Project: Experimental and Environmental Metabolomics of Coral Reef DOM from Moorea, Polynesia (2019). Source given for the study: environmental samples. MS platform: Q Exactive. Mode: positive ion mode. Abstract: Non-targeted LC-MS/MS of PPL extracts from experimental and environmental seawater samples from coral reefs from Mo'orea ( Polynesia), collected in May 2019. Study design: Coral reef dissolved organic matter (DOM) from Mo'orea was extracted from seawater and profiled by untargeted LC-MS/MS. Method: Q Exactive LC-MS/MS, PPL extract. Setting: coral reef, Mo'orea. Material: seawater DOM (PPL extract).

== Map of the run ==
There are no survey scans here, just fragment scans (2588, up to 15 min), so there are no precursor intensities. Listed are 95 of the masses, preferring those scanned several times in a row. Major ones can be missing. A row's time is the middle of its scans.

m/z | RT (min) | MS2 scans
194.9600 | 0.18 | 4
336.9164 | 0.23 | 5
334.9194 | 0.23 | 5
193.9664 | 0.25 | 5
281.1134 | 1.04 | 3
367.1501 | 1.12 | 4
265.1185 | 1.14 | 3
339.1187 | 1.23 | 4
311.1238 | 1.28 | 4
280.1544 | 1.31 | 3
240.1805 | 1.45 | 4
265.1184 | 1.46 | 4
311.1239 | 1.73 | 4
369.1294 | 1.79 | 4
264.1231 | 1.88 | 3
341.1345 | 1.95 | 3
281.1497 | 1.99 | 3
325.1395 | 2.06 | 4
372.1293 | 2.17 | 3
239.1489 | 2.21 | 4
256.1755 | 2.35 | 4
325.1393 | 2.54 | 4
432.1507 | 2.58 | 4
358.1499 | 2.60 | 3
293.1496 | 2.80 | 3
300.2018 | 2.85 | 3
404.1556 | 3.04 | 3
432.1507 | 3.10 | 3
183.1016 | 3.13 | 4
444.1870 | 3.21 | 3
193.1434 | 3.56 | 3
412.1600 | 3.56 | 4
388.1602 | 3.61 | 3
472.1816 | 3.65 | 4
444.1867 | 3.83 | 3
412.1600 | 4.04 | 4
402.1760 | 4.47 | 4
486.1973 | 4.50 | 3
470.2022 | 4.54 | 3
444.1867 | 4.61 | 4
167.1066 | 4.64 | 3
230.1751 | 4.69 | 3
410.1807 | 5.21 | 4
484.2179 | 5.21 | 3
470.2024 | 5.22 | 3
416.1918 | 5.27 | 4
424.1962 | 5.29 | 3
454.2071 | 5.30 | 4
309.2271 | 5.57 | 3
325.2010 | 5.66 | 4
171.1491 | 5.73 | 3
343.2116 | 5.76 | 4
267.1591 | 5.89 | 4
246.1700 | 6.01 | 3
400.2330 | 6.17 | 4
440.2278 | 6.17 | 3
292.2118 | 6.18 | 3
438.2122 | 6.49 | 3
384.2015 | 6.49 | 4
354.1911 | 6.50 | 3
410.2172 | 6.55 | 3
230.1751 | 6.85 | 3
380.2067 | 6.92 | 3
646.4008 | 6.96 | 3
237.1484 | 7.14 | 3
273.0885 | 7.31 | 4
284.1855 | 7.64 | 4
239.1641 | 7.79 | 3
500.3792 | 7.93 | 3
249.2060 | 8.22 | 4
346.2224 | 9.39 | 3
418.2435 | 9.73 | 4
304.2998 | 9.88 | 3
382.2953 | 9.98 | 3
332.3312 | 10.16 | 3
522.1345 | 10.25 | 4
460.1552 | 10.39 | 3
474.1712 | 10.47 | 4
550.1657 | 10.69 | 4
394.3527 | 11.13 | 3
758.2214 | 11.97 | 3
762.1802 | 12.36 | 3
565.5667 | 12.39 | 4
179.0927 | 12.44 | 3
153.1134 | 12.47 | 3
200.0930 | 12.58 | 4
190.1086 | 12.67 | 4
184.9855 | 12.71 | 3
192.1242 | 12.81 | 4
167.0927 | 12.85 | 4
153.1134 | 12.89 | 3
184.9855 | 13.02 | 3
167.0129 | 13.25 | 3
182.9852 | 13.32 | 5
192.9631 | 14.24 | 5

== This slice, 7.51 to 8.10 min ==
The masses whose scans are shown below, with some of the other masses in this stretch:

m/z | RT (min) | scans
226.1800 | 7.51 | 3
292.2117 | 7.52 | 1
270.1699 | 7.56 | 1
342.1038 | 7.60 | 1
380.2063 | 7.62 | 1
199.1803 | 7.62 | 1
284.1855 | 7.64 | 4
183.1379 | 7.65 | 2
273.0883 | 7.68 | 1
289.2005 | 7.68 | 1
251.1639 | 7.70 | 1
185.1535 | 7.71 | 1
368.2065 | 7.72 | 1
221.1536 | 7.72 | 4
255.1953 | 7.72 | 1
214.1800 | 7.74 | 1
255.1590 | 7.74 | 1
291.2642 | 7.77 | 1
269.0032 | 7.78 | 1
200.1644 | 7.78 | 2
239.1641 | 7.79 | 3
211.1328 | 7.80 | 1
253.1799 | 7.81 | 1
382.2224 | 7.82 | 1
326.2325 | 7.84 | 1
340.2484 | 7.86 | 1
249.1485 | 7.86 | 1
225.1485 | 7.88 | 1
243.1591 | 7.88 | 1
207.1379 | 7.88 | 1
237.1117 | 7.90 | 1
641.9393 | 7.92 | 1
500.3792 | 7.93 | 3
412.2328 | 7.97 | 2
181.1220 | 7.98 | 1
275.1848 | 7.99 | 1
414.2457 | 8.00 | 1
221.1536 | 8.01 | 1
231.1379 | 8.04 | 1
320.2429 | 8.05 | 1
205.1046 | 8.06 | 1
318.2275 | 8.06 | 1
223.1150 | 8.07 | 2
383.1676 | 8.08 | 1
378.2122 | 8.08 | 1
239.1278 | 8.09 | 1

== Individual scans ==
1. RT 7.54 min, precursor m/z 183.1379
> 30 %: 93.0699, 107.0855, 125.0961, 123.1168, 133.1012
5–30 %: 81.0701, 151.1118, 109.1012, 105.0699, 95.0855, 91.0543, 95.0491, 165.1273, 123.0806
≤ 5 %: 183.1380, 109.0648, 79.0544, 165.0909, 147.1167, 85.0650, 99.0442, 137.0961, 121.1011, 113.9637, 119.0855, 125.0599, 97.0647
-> The ion is C11H19O2+. Confidence 1.00.
Annotated peaks: 79.0544 C6H7+; 81.0701 C6H9+; 91.0543 C7H7+; 93.0699 C7H9+ loss of C4H10O2; 95.0491 C6H7O+ loss of C5H12O; 95.0855 C7H11+ loss of C4H8O2; 105.0699 C8H9+; 107.0855 C8H11+ loss of C3H8O2; 109.0648 C7H9O+ loss of C4H10O; 109.1012 C8H13+ loss of C3H6O2; 123.0806 C8H11O+ loss of C3H8O; 123.1168 C9H15+ loss of C2H4O2; 125.0961 C8H13O+ loss of C3H6O; 133.1012 C10H13+; 151.1118 C10H15O+ loss of CH4O; 165.1273 C11H17O+ loss of H2O; 183.1380 precursor

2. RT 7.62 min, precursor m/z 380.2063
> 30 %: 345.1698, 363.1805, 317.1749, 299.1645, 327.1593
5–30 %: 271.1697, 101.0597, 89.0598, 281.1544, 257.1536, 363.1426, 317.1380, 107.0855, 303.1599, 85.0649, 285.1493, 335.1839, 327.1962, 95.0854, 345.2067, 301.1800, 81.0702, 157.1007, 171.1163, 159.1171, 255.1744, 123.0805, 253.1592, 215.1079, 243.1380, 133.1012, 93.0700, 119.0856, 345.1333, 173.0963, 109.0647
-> Likely formula C20H26O6 ([M+NH4]+, ion C20H30NO6+). Confidence 0.96.
Annotated peaks: 81.0702 C6H9+; 85.0649 C5H9O+; 89.0598 C4H9O2+; 93.0700 C7H9+; 95.0854 C7H11+; 101.0597 C5H9O2+; 107.0855 C8H11+; 109.0647 C7H9O+; 119.0856 C9H11+; 123.0805 C8H11O+; 133.1012 C10H13+; 157.1007 C12H13+; 159.1171 C12H15+; 171.1163 C13H15+; 173.0963 C12H13O+; 243.1380 C16H19O2+; 253.1592 C18H21O+; 255.1744 C18H23O+; 257.1536 C17H21O2+; 271.1697 C18H23O2+; 281.1544 C19H21O2+; 285.1493 C18H21O3+; 299.1645 C19H23O3+; 301.1800 C19H25O3+ loss of CH5NO3; 303.1599 C18H23O4+ loss of C2H7NO2; 317.1380 C18H21O5+; 317.1749 C19H25O4+ loss of CH5NO2; 327.1593 C20H23O4+ loss of 2 H2O + NH3; 345.1698 C20H25O5+ loss of H2O + NH3; 363.1805 C20H27O6+ loss of NH3

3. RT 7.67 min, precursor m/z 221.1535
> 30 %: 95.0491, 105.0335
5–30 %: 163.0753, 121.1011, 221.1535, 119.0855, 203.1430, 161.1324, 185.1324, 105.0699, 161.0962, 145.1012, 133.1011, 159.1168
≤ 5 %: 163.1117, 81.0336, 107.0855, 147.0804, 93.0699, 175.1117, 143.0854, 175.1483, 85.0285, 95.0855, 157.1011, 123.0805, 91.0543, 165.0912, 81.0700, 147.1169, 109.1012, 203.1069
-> The ion is C14H21O2+. Confidence 1.00.
Annotated peaks: 81.0336 C5H5O+; 95.0491 C6H7O+; 105.0335 C7H5O+; 105.0699 C8H9+; 107.0855 C8H11+; 119.0855 C9H11+; 121.1011 C9H13+; 133.1011 C10H13+ loss of C4H8O2; 145.1012 C11H13+ loss of C3H8O2; 159.1168 C12H15+ loss of C2H6O2; 161.0962 C11H13O+ loss of C3H8O; 161.1324 C12H17+ loss of C2H4O2; 163.0753 C10H11O2+ loss of C4H10; 163.1117 C11H15O+ loss of C3H6O; 185.1324 C14H17+ loss of 2 H2O; 203.1430 C14H19O+ loss of H2O; 221.1535 precursor

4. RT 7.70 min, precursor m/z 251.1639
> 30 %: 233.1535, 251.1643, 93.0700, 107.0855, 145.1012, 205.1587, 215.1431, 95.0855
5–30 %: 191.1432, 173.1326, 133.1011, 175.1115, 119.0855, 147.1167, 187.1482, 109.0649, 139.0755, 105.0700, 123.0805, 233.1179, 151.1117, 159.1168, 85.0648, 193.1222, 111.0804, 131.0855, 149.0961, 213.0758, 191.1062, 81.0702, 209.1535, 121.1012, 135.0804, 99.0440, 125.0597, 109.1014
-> Likely formula C15H22O3 ([M+H]+, ion C15H23O3+). Confidence 0.90.
Annotated peaks: 81.0702 C6H9+; 85.0648 C5H9O+; 93.0700 C7H9+; 95.0855 C7H11+; 99.0440 C5H7O2+; 105.0700 C8H9+; 107.0855 C8H11+; 109.0649 C7H9O+; 109.1014 C8H13+; 111.0804 C7H11O+; 119.0855 C9H11+; 121.1012 C9H13+; 123.0805 C8H11O+; 125.0597 C7H9O2+; 131.0855 C10H11+; 133.1011 C10H13+; 135.0804 C9H11O+; 139.0755 C8H11O2+; 145.1012 C11H13+; 147.1167 C11H15+; 149.0961 C10H13O+; 151.1117 C10H15O+; 159.1168 C12H15+ loss of C3H8O3; 173.1326 C13H17+ loss of C2H6O3; 175.1115 C12H15O+ loss of C3H8O2; 187.1482 C14H19+ loss of CH2O2 + H2O; 191.1062 C12H15O2+ loss of C3H8O; 191.1432 C13H19O+ loss of C2H4O2; 193.1222 C12H17O2+ loss of C3H6O; 205.1587 C14H21O+ loss of CH2O2; 209.1535 C13H21O2+ loss of C2H2O; 215.1431 C15H19O+ loss of 2 H2O; 233.1535 C15H21O2+ loss of H2O; 251.1643 precursor

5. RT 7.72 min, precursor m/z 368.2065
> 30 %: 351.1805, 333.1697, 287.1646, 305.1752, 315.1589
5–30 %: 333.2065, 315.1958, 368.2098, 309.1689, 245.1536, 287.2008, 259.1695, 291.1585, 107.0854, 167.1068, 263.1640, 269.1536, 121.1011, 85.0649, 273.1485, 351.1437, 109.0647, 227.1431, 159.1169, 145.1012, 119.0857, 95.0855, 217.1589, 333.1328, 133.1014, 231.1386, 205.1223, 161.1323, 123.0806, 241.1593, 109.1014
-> Likely formula C19H26O6 ([M+NH4]+, ion C19H30NO6+). Confidence 0.95.
Annotated peaks: 85.0649 C5H9O+; 95.0855 C7H11+; 107.0854 C8H11+; 109.0647 C7H9O+; 109.1014 C8H13+; 119.0857 C9H11+; 121.1011 C9H13+; 123.0806 C8H11O+; 133.1014 C10H13+; 145.1012 C11H13+; 159.1169 C12H15+; 161.1323 C12H17+; 167.1068 C10H15O2+; 205.1223 C13H17O2+; 217.1589 C15H21O+; 227.1431 C16H19O+; 231.1386 C15H19O2+; 241.1593 C17H21O+; 245.1536 C16H21O2+; 259.1695 C17H23O2+; 263.1640 C16H23O3+; 269.1536 C18H21O2+; 273.1485 C17H21O3+; 287.1646 C18H23O3+; 291.1585 C17H23O4+ loss of C2H7NO2; 305.1752 C18H25O4+ loss of CH5NO2; 309.1689 C17H25O5+ loss of C2H5NO; 315.1589 C19H23O4+ loss of 2 H2O + NH3; 333.1697 C19H25O5+ loss of H2O + NH3; 351.1805 C19H27O6+ loss of NH3; 368.2098 precursor

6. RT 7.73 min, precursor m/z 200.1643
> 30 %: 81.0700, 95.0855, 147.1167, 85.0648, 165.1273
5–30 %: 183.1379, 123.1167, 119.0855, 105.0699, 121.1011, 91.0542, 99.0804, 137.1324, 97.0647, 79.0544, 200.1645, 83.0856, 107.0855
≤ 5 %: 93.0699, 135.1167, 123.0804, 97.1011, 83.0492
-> The ion is C11H22NO2+. Confidence 0.96.
Annotated peaks: 79.0544 C6H7+; 81.0700 C6H9+; 83.0856 C6H11+; 85.0648 C5H9O+; 91.0542 C7H7+; 93.0699 C7H9+; 95.0855 C7H11+; 97.0647 C6H9O+; 99.0804 C6H11O+; 105.0699 C8H9+; 107.0855 C8H11+; 119.0855 C9H11+; 121.1011 C9H13+; 123.1167 C9H15+ loss of C2H7NO2; 137.1324 C10H17+ loss of CH5NO2; 147.1167 C11H15+ loss of 2 H2O + NH3; 165.1273 C11H17O+ loss of H2O + NH3; 183.1379 C11H19O2+ loss of NH3; 200.1645 precursor

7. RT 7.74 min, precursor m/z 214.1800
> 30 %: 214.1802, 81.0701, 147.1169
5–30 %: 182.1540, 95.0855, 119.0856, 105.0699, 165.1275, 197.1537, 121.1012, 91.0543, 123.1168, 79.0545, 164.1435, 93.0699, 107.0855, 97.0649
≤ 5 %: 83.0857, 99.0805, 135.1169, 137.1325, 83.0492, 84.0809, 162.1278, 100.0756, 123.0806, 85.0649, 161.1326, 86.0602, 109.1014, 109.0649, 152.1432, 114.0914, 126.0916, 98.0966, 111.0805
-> The ion is C12H24NO2+. Confidence 1.00.
Annotated peaks: 79.0545 C6H7+; 81.0701 C6H9+; 83.0492 C5H7O+; 83.0857 C6H11+; 84.0809 C5H10N+; 85.0649 C5H9O+; 86.0602 C4H8NO+; 91.0543 C7H7+; 93.0699 C7H9+; 95.0855 C7H11+; 97.0649 C6H9O+; 99.0805 C6H11O+; 100.0756 C5H10NO+; 105.0699 C8H9+; 107.0855 C8H11+; 109.0649 C7H9O+; 109.1014 C8H13+; 114.0914 C6H12NO+; 119.0856 C9H11+; 121.1012 C9H13+; 123.1168 C9H15+ loss of C3H9NO2; 126.0916 C7H12NO+ loss of C5H12O; 135.1169 C10H15+; 137.1325 C10H17+ loss of C2H7NO2; 147.1169 C11H15+; 152.1432 C10H18N+ loss of C2H6O2; 161.1326 C12H17+ loss of 2 H2O + NH3; 162.1278 C11H16N+; 164.1435 C11H18N+; 165.1275 C11H17O+; 182.1540 C11H20NO+ loss of CH4O; 197.1537 C12H21O2+ loss of NH3; 214.1802 precursor

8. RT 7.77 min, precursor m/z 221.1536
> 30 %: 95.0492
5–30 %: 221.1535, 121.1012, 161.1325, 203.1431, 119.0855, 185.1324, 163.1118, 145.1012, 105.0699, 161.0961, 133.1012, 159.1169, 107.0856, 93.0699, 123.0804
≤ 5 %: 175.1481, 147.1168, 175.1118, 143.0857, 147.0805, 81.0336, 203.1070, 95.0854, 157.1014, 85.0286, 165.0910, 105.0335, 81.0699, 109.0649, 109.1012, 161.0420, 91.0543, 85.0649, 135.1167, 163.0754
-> The ion is C14H21O2+. Confidence 1.00.
Annotated peaks: 93.0699 C7H9+; 95.0492 C6H7O+; 105.0699 C8H9+; 107.0856 C8H11+; 119.0855 C9H11+; 121.1012 C9H13+; 123.0804 C8H11O+ loss of C6H10O; 133.1012 C10H13+ loss of C4H8O2; 143.0857 C11H11+; 145.1012 C11H13+ loss of C3H8O2; 147.1168 C11H15+ loss of C3H6O2; 159.1169 C12H15+ loss of C2H6O2; 161.0961 C11H13O+ loss of C3H8O; 161.1325 C12H17+ loss of C2H4O2; 163.1118 C11H15O+ loss of C3H6O; 175.1118 C12H15O+ loss of C2H6O; 175.1481 C13H19+ loss of CH2O2; 185.1324 C14H17+ loss of 2 H2O; 203.1431 C14H19O+ loss of H2O; 221.1535 precursor

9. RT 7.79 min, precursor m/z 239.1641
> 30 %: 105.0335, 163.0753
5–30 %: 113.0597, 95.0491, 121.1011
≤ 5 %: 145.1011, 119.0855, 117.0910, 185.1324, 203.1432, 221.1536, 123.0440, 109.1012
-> The ion is C14H23O3+. Confidence 0.96.
Annotated peaks: 95.0491 C6H7O+; 105.0335 C7H5O+; 113.0597 C6H9O2+; 121.1011 C9H13+

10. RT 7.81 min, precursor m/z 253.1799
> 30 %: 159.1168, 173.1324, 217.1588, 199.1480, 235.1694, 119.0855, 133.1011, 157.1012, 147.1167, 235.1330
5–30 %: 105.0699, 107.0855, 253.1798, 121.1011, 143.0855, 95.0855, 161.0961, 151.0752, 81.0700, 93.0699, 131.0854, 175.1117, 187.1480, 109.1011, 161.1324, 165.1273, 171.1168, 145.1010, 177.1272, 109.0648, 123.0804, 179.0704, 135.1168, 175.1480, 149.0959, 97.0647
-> Likely formula C15H24O3 ([M+H]+, ion C15H25O3+). Confidence 0.84.
Annotated peaks: 81.0700 C6H9+; 93.0699 C7H9+; 95.0855 C7H11+; 97.0647 C6H9O+; 105.0699 C8H9+; 107.0855 C8H11+; 109.0648 C7H9O+; 109.1011 C8H13+; 119.0855 C9H11+; 121.1011 C9H13+; 123.0804 C8H11O+; 131.0854 C10H11+; 133.1011 C10H13+; 135.1168 C10H15+; 147.1167 C11H15+; 149.0959 C10H13O+; 151.0752 C9H11O2+; 157.1012 C12H13+; 159.1168 C12H15+; 161.1324 C12H17+ loss of C3H8O3; 165.1273 C11H17O+ loss of C4H8O2; 171.1168 C13H15+; 173.1324 C13H17+; 175.1117 C12H15O+; 175.1480 C13H19+ loss of C2H6O3; 177.1272 C12H17O+ loss of C3H8O2; 187.1480 C14H19+; 199.1480 C15H19+ loss of 3 H2O; 217.1588 C15H21O+ loss of 2 H2O; 235.1694 C15H23O2+ loss of H2O; 253.1798 precursor

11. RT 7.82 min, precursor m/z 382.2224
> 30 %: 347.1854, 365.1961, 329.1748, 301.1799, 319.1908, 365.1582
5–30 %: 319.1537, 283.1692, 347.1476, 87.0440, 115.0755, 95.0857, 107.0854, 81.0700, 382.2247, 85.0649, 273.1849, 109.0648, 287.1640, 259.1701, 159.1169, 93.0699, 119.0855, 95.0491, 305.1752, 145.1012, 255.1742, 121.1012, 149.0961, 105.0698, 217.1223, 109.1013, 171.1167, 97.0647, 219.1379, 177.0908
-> Likely formula C20H28O6 ([M+NH4]+, ion C20H32NO6+). Confidence 0.98.
Annotated peaks: 81.0700 C6H9+; 85.0649 C5H9O+; 87.0440 C4H7O2+; 93.0699 C7H9+; 95.0491 C6H7O+; 95.0857 C7H11+; 97.0647 C6H9O+; 105.0698 C8H9+; 107.0854 C8H11+; 109.0648 C7H9O+; 109.1013 C8H13+; 115.0755 C6H11O2+; 119.0855 C9H11+; 121.1012 C9H13+; 145.1012 C11H13+; 149.0961 C10H13O+; 159.1169 C12H15+; 171.1167 C13H15+; 177.0908 C11H13O2+; 217.1223 C14H17O2+; 219.1379 C14H19O2+; 255.1742 C18H23O+; 259.1701 C17H23O2+; 273.1849 C18H25O2+; 283.1692 C19H23O2+; 287.1640 C18H23O3+; 301.1799 C19H25O3+; 305.1752 C18H25O4+ loss of C2H7NO2; 319.1537 C18H23O5+; 319.1908 C19H27O4+ loss of CH5NO2; 329.1748 C20H25O4+ loss of 2 H2O + NH3; 347.1854 C20H27O5+ loss of H2O + NH3; 365.1961 C20H29O6+ loss of NH3; 382.2247 precursor

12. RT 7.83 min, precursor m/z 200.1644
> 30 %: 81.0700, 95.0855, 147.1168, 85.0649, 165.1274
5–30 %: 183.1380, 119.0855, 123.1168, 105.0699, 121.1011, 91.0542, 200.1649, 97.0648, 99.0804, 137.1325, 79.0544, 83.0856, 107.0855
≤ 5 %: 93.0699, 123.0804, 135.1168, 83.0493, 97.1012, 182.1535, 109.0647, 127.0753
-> The ion is C11H22NO2+. Confidence 0.96.
Annotated peaks: 79.0544 C6H7+; 81.0700 C6H9+; 83.0856 C6H11+; 85.0649 C5H9O+; 91.0542 C7H7+; 93.0699 C7H9+; 95.0855 C7H11+; 97.0648 C6H9O+; 99.0804 C6H11O+; 105.0699 C8H9+; 107.0855 C8H11+; 119.0855 C9H11+; 121.1011 C9H13+; 123.1168 C9H15+ loss of C2H7NO2; 137.1325 C10H17+ loss of CH5NO2; 147.1168 C11H15+ loss of 2 H2O + NH3; 165.1274 C11H17O+ loss of H2O + NH3; 183.1380 C11H19O2+ loss of NH3; 200.1649 precursor

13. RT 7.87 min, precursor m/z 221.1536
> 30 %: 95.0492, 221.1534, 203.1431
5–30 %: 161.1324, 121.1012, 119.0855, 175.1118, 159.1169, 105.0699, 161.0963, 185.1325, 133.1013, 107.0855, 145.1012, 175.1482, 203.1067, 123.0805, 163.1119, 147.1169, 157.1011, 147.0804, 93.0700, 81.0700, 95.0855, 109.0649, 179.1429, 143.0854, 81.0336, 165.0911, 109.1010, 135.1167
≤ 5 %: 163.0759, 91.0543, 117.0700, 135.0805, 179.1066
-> The ion is C14H21O2+. Confidence 1.00.
Annotated peaks: 81.0336 C5H5O+; 81.0700 C6H9+; 91.0543 C7H7+; 93.0700 C7H9+; 95.0492 C6H7O+; 95.0855 C7H11+; 105.0699 C8H9+; 107.0855 C8H11+; 109.0649 C7H9O+; 109.1010 C8H13+; 117.0700 C9H9+; 119.0855 C9H11+; 121.1012 C9H13+; 123.0805 C8H11O+ loss of C6H10O; 133.1013 C10H13+ loss of C4H8O2; 135.0805 C9H11O+ loss of C5H10O; 135.1167 C10H15+ loss of C4H6O2; 143.0854 C11H11+; 145.1012 C11H13+ loss of C3H8O2; 147.0804 C10H11O+ loss of C4H10O; 147.1169 C11H15+ loss of C3H6O2; 157.1011 C12H13+; 159.1169 C12H15+ loss of C2H6O2; 161.0963 C11H13O+ loss of C3H8O; 161.1324 C12H17+ loss of C2H4O2; 163.0759 C10H11O2+ loss of C4H10; 163.1119 C11H15O+ loss of C3H6O; 165.0911 C10H13O2+ loss of C4H8; 175.1118 C12H15O+ loss of C2H6O; 175.1482 C13H19+ loss of CH2O2; 179.1066 C11H15O2+ loss of C3H6; 179.1429 C12H19O+ loss of C2H2O; 185.1325 C14H17+ loss of 2 H2O; 203.1431 C14H19O+ loss of H2O; 221.1534 precursor

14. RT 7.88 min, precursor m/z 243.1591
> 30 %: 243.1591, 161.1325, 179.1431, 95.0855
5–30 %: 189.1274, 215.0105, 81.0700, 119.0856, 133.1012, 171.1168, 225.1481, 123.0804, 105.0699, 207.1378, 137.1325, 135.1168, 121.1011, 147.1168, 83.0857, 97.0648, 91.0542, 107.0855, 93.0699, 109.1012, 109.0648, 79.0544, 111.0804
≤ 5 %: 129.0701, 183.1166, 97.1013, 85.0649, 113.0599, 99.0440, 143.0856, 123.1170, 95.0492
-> Tentatively the lipid FA 13:2;O2 (C13H22O4, [M+H]+). Confidence 0.51.
Annotated peaks: 79.0544 C6H7+; 81.0700 C6H9+; 83.0857 C6H11+; 85.0649 C5H9O+; 91.0542 C7H7+; 93.0699 C7H9+; 95.0855 C7H11+; 97.0648 C6H9O+; 97.1013 C7H13+; 99.0440 C5H7O2+; 105.0699 C8H9+; 107.0855 C8H11+; 109.0648 C7H9O+; 109.1012 C8H13+; 111.0804 C7H11O+; 113.0599 C6H9O2+; 119.0856 C9H11+; 121.1011 C9H13+; 123.0804 C8H11O+; 129.0701 C10H9+; 133.1012 C10H13+; 135.1168 C10H15+; 137.1325 C10H17+; 147.1168 C11H15+; 161.1325 C12H17+; 171.1168 C13H15+; 179.1431 C12H19O+ loss of CH2O2 + H2O; 189.1274 C13H17O+ loss of 3 H2O; 207.1378 C13H19O2+ loss of 2 H2O; 225.1481 C13H21O3+ loss of H2O; 243.1591 precursor

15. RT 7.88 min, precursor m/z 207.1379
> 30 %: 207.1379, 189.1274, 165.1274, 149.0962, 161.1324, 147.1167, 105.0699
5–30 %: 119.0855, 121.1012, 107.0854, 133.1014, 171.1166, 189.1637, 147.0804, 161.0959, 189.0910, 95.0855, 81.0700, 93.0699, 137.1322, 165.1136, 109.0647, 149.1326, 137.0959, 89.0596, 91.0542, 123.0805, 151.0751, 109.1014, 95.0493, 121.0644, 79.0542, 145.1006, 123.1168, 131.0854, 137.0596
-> Comes out with scan 14, and together they fit one molecule, C13H22O4, as [M+H]+ there and [M+H-2H2O]+ here. So this ion is probably C13H19O2+.
Annotated peaks: 79.0542 C6H7+; 81.0700 C6H9+; 91.0542 C7H7+; 93.0699 C7H9+; 95.0493 C6H7O+; 95.0855 C7H11+; 105.0699 C8H9+; 107.0854 C8H11+; 109.0647 C7H9O+ loss of C6H10O; 109.1014 C8H13+ loss of C5H6O2; 119.0855 C9H11+ loss of C4H8O2; 121.0644 C8H9O+ loss of C5H10O; 121.1012 C9H13+ loss of C4H6O2; 123.0805 C8H11O+ loss of C5H8O; 123.1168 C9H15+ loss of C4H4O2; 131.0854 C10H11+ loss of C3H8O2; 133.1014 C10H13+ loss of C3H6O2; 137.0596 C8H9O2+ loss of C5H10; 137.0959 C9H13O+ loss of C4H6O; 137.1322 C10H17+ loss of C3H2O2; 145.1006 C11H13+ loss of C2H6O2; 147.0804 C10H11O+ loss of C3H8O; 147.1167 C11H15+ loss of C2H4O2; 149.0962 C10H13O+ loss of C3H6O; 149.1326 C11H17+ loss of C2H2O2; 151.0751 C9H11O2+ loss of C4H8; 161.0959 C11H13O+ loss of C2H6O; 161.1324 C12H17+ loss of CH2O2; 165.1274 C11H17O+ loss of C2H2O; 171.1166 C13H15+ loss of 2 H2O; 189.1274 C13H17O+ loss of H2O; 207.1379 precursor

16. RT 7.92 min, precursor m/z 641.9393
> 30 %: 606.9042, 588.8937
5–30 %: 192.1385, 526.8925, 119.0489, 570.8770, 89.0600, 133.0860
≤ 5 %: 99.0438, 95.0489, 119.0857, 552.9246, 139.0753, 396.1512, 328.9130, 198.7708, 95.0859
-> Small ions: 133.0860 C6H13O3+, 89.0600 C4H9O2+.

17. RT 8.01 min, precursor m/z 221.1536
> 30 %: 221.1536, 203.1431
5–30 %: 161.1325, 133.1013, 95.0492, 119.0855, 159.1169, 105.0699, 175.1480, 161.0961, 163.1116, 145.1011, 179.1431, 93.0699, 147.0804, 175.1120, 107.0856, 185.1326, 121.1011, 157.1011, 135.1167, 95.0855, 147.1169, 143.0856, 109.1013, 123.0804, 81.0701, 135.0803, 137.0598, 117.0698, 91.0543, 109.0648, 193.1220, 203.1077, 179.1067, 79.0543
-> The ion is C14H21O2+. Confidence 0.99.
Annotated peaks: 79.0543 C6H7+; 81.0701 C6H9+; 91.0543 C7H7+; 93.0699 C7H9+; 95.0492 C6H7O+; 95.0855 C7H11+; 105.0699 C8H9+; 107.0856 C8H11+; 109.0648 C7H9O+; 109.1013 C8H13+; 117.0698 C9H9+; 119.0855 C9H11+; 121.1011 C9H13+; 123.0804 C8H11O+ loss of C6H10O; 133.1013 C10H13+ loss of C4H8O2; 135.0803 C9H11O+ loss of C5H10O; 135.1167 C10H15+ loss of C4H6O2; 137.0598 C8H9O2+ loss of C6H12; 143.0856 C11H11+; 145.1011 C11H13+ loss of C3H8O2; 147.0804 C10H11O+ loss of C4H10O; 147.1169 C11H15+ loss of C3H6O2; 157.1011 C12H13+; 159.1169 C12H15+ loss of C2H6O2; 161.0961 C11H13O+ loss of C3H8O; 161.1325 C12H17+ loss of C2H4O2; 163.1116 C11H15O+ loss of C3H6O; 175.1120 C12H15O+ loss of C2H6O; 175.1480 C13H19+ loss of CH2O2; 179.1067 C11H15O2+ loss of C3H6; 179.1431 C12H19O+ loss of C2H2O; 185.1326 C14H17+ loss of 2 H2O; 193.1220 C12H17O2+ loss of C2H4; 203.1431 C14H19O+ loss of H2O; 221.1536 precursor

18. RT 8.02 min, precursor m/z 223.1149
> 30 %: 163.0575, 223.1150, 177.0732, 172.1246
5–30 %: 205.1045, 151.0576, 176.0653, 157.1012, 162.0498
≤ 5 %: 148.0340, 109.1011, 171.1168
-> The ion is C13H19OS+. Confidence 1.00. Class: Thiophenols.
Annotated peaks: 151.0576 C9H11S+ loss of C4H8O; 157.1012 C12H13+; 163.0575 C10H11S+ loss of C3H8O; 172.1246 C13H16+•; 176.0653 C11H12S+•; 177.0732 C11H13S+ loss of C2H6O; 205.1045 C13H17S+ loss of H2O; 223.1150 precursor

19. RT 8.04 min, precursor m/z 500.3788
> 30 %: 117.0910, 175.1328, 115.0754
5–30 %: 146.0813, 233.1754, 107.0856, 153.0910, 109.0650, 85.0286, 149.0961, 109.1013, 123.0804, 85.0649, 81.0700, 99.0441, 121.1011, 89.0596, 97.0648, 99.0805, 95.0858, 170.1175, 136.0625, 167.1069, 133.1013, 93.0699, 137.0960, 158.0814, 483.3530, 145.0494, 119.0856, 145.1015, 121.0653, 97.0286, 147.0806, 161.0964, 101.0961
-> The ion is C24H54NO9+. Confidence 0.99. Class: Organooxygen compounds.
Annotated peaks: 81.0700 C6H9+; 85.0286 C4H5O2+; 85.0649 C5H9O+; 89.0596 C4H9O2+; 93.0699 C7H9+; 95.0858 C7H11+; 97.0286 C5H5O2+; 97.0648 C6H9O+; 99.0441 C5H7O2+; 99.0805 C6H11O+; 101.0961 C6H13O+; 107.0856 C8H11+; 109.0650 C7H9O+; 109.1013 C8H13+; 115.0754 C6H11O2+; 117.0910 C6H13O2+; 119.0856 C9H11+; 121.0653 C8H9O+; 121.1011 C9H13+; 123.0804 C8H11O+; 133.1013 C10H13+; 137.0960 C9H13O+; 145.0494 C6H9O4+; 145.1015 C11H13+; 147.0806 C10H11O+; 149.0961 C10H13O+; 153.0910 C9H13O2+; 158.0814 C7H12NO3+; 161.0964 C11H13O+; 167.1069 C10H15O2+; 170.1175 C9H16NO2+; 175.1328 C9H19O3+; 233.1754 C12H25O4+; 483.3530 C24H51O9+ loss of NH3

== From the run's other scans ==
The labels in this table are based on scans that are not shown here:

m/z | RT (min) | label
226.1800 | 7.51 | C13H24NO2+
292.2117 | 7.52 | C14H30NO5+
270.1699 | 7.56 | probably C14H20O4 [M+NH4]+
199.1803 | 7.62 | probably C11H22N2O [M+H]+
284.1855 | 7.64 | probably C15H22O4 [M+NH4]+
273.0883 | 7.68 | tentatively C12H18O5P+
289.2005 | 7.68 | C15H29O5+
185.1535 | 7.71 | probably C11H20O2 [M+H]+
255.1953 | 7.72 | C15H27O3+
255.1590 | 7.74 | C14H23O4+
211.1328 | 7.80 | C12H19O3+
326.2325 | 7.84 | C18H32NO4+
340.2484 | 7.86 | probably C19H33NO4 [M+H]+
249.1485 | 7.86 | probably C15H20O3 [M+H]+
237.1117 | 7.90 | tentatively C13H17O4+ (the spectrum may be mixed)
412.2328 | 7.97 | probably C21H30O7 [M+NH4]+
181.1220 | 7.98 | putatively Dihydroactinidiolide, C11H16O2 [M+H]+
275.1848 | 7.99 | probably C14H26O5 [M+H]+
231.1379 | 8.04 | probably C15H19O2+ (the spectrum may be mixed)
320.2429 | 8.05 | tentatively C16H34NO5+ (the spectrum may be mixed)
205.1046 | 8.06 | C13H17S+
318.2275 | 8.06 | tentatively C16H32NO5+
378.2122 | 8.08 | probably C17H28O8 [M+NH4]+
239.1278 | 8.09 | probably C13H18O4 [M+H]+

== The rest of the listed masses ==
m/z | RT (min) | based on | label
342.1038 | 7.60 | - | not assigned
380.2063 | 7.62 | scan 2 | probably C20H26O6 [M+NH4]+
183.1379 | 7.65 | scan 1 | C11H19O2+
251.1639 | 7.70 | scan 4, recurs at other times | probably C15H22O3 [M+H]+ (perhaps background, or a peak's tail)
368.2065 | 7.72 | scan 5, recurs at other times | probably C19H26O6 [M+NH4]+ (perhaps background, or a peak's tail)
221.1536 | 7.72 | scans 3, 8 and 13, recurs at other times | C14H21O2+ (perhaps background, or a peak's tail)
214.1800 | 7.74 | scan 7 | C12H24NO2+
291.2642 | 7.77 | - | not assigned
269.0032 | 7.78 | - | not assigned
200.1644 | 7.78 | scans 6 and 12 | C11H22NO2+
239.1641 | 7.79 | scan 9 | C14H23O3+
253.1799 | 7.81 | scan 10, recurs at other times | probably C15H24O3 [M+H]+ (perhaps background, or a peak's tail)
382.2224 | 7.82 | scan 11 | probably C20H28O6 [M+NH4]+
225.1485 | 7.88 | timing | probably [M+H-H2O]+ of the molecule that gives 243.1591 (tentatively FA 13:2;O2)
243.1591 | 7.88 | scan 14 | tentatively FA 13:2;O2, C13H22O4 [M+H]+
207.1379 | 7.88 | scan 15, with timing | probably [M+H-2H2O]+ of the molecule that gives 243.1591 (tentatively FA 13:2;O2)
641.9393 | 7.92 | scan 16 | not assigned
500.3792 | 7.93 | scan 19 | C24H54NO9+
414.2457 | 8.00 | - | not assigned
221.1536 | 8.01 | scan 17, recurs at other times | C14H21O2+ (perhaps background, or a peak's tail)
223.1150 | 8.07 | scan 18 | C13H19OS+
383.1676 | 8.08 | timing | probably [M+Na]+ of the molecule that gives 378.2122 (C17H28O8)

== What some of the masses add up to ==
- At 7.88 min, 3 masses probably come from one molecule, tentatively FA 13:2;O2 (C13H22O4): 243.1591 [M+H]+, 225.1485 [M+H-H2O]+ and 207.1379 [M+H-2H2O]+.
- At 8.08 min, 2 masses probably come from one molecule, C17H28O8: 378.2122 [M+NH4]+ and 383.1676 [M+Na]+.